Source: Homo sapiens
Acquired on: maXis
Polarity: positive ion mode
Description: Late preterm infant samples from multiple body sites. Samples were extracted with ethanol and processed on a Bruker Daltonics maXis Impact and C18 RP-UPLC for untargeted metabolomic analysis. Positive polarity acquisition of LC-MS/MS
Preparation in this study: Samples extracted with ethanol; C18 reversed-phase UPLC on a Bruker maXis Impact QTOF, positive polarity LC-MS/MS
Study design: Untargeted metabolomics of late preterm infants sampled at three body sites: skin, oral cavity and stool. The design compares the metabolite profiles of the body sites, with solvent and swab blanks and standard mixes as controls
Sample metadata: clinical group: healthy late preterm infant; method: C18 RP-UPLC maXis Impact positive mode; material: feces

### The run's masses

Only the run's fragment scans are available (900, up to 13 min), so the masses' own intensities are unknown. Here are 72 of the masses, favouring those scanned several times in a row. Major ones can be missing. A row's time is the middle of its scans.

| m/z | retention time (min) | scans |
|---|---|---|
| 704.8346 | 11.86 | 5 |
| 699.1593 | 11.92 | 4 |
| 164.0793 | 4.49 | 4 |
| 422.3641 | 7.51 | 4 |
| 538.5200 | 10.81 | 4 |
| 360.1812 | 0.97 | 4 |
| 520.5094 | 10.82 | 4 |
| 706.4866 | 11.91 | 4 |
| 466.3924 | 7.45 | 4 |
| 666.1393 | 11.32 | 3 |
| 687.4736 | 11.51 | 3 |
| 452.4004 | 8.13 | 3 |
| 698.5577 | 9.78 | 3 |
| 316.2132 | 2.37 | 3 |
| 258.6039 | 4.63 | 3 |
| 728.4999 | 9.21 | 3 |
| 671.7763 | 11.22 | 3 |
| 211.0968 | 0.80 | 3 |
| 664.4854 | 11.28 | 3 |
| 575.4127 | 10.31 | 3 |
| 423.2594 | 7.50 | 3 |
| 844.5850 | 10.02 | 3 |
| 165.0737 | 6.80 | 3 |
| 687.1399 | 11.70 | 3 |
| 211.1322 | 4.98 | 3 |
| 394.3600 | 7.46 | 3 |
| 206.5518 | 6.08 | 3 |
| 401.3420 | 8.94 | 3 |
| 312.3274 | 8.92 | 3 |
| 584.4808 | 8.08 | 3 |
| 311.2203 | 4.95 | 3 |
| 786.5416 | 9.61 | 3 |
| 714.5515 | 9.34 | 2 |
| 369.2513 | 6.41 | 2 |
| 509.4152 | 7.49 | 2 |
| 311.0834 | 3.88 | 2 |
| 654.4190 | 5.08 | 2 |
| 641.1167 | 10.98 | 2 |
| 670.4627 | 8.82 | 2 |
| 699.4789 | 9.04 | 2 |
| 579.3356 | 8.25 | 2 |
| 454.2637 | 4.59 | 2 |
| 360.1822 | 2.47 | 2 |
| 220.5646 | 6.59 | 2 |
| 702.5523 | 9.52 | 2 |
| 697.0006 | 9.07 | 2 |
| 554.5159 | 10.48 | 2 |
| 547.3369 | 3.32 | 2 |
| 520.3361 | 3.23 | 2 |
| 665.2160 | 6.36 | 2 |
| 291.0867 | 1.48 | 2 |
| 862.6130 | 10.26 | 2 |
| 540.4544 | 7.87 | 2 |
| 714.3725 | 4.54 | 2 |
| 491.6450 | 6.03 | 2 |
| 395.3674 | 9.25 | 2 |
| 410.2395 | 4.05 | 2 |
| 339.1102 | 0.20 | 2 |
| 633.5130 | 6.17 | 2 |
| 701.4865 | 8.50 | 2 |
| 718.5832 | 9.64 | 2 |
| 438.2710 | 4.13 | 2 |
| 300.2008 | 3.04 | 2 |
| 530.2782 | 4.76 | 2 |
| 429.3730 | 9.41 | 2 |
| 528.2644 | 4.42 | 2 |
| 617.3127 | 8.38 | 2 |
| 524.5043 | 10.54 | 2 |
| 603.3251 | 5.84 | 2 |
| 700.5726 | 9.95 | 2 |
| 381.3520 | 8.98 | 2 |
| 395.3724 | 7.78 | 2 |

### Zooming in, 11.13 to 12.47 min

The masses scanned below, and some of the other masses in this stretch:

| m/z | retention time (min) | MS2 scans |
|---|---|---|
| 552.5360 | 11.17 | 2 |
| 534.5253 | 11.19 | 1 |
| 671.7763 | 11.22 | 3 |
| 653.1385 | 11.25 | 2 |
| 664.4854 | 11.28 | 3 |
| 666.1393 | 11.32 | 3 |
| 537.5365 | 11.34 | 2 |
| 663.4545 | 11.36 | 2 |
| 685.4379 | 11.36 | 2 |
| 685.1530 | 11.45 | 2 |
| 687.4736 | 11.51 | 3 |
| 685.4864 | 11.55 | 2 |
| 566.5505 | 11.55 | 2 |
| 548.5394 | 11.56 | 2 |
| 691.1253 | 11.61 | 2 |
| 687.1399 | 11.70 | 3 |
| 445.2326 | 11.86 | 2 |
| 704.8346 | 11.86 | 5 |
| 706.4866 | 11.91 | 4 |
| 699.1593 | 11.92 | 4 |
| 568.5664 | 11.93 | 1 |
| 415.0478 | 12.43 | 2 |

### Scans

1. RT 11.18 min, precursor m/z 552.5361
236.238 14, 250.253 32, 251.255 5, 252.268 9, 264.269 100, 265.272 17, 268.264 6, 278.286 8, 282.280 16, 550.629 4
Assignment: ceramide; Cer 35:1;O2; C35H69NO3; [M+H]+.
Assigned peaks:
236.238 C16H30N+
250.253 C17H32N+
252.268 C17H34N+
264.269 C18H34N+
268.264 C17H34NO+
278.286 C19H36N+
282.280 C18H36NO+

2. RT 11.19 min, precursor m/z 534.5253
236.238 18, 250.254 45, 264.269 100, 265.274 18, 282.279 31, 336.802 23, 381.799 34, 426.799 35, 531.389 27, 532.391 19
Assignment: Appears at about the same time as scan 1, and together they fit one molecule, C35H69NO3, as [M+H]+ there and [M+H-H2O]+ here. [M+H-H2O]+ of Cer 35:1;O2, C35H69NO3 (rule-based lipid annotation).
Assigned peaks:
236.238 C16H30N+
250.254 C17H32N+
264.269 C18H34N+
282.279 C18H36NO+

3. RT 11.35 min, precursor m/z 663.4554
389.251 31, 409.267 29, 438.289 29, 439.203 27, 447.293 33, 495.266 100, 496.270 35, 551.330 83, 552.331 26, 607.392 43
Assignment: [M+H]+ of C42H63O4P, probably Tris(2,4-di-tert-butylphenyl)phosphate, CC(C)(C)c1ccc(OP(=O)(Oc2ccc(C(C)(C)C)cc2C(C)(C)C)Oc2ccc(C(C)(C)C)cc2C(C)(C)C)c(C(C)(C)C)c1. Estimated probability 0.78.
Ranked candidates for C42H63O4P [M+H]+:
Tris(2,4-di-tert-butylphenyl)phosphate, CC(C)(C)c1ccc(OP(=O)(Oc2ccc(C(C)(C)C)cc2C(C)(C)C)Oc2ccc(C(C)(C)C)cc2C(C)(C)C)c(C(C)(C)C)c1: 0.78
something else: 0.22
Assigned peaks:
439.203 C26H32O4P+
495.266 C30H40O4P+
551.330 C34H48O4P+
607.392 C38H56O4P+ loss of C4H8

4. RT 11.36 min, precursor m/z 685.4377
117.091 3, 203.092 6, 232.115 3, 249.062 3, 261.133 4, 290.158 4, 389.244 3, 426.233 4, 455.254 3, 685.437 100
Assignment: Comes out with scan 3, and the two masses fit one molecule, C42H63O4P, as [M+H]+ there and [M+Na]+ here. The ion is then C42H63NaO4P+.

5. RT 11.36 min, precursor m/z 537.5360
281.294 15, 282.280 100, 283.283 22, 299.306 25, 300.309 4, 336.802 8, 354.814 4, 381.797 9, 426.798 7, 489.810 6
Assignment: [M+H]+ of C34H68N2O2; a weak lead is N-[2-(hexadecanoylamino)ethyl]hexadecanamide, CCCCCCCCCCCCCCCC(=O)NCCNC(=O)CCCCCCCCCCCCCCC or something close to it. Estimated probability 0.66. Likely class: Fatty Acyls.
Assigned peaks:
281.294 C18H37N2+
282.280 C18H36NO+
299.306 C18H39N2O+

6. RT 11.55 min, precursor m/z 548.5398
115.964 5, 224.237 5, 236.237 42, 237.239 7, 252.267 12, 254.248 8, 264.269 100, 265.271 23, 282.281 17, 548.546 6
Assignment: Cer 36:1;O2, C36H71NO3, [M+H-H2O]+; ceramide by its class-specific fragments.
Assigned peaks:
224.237 C15H30N+
236.237 C16H30N+
252.267 C17H34N+
254.248 C16H32NO+
264.269 C18H34N+
282.281 C18H36NO+
548.546 precursor

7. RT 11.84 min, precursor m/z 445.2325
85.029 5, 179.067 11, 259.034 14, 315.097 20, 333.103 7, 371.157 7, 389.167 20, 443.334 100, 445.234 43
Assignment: Tentative composition C20H39NaO7P+.

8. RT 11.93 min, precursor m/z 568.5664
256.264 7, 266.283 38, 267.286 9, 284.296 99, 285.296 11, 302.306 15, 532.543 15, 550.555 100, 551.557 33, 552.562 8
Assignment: [M+H]+ of Cer 36:0;O2, C36H73NO3; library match, given at the level the spectrum supports. Belongs to ceramide.
Assigned peaks:
266.283 C18H36N+
284.296 C18H38NO+
302.306 C18H40NO2+
532.543 C36H70NO+ loss of 2 H2O
550.555 C36H72NO2+ loss of H2O

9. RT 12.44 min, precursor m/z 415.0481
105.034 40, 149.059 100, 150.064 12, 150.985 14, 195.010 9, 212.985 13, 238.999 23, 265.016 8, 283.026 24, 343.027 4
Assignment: Candidate ion formulas, none certain: C18H16NaO8S+ 0.08.

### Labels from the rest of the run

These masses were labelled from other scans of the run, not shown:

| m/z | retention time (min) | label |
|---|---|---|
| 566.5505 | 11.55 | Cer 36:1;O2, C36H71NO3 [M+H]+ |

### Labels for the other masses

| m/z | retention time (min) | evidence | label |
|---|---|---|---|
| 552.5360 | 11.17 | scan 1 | Cer 35:1;O2, C35H69NO3 [M+H]+ |
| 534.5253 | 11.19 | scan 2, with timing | probably [M+H-H2O]+ of the molecule that gives 552.5360 (Cer 35:1;O2) |
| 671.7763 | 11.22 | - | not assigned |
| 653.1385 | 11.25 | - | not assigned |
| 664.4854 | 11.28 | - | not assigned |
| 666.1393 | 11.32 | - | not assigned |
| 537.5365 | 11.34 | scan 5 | tentatively N-[2-(hexadecanoylamino)ethyl]hexadecanamide or an isomer, C34H68N2O2 [M+H]+, usually a lab contaminant |
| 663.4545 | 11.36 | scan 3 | likely Tris(2,4-di-tert-butylphenyl)phosphate, C42H63O4P [M+H]+, usually a lab contaminant |
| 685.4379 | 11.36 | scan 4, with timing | probably [M+Na]+ of the molecule that gives 663.4545 (likely Tris(2,4-di-tert-butylphenyl)phosphate), usually a lab contaminant |
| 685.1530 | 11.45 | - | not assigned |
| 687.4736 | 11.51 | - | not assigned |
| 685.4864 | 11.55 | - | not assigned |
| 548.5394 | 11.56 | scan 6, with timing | probably [M+H-H2O]+ of the molecule that gives 566.5505 (Cer 36:1;O2) |
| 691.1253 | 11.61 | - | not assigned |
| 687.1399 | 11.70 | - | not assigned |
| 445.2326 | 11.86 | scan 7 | tentatively C20H39NaO7P+ |
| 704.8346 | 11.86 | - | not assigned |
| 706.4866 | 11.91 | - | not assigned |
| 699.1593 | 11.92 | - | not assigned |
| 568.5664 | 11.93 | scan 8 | putatively Cer 36:0;O2, C36H73NO3 [M+H]+ |
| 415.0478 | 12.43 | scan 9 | not assigned |

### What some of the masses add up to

- At 11.17 min, 2 masses probably come from one molecule, Cer 35:1;O2 (C35H69NO3): 552.5360 [M+H]+ and 534.5253 [M+H-H2O]+.
- At 11.36 min, 2 masses probably come from one molecule, likely Tris(2,4-di-tert-butylphenyl)phosphate (C42H63O4P), usually a lab contaminant: 663.4545 [M+H]+ and 685.4379 [M+Na]+.
- At 11.55 min, 2 masses probably come from one molecule, Cer 36:1;O2 (C36H71NO3): 566.5505 [M+H]+ and 548.5394 [M+H-H2O]+.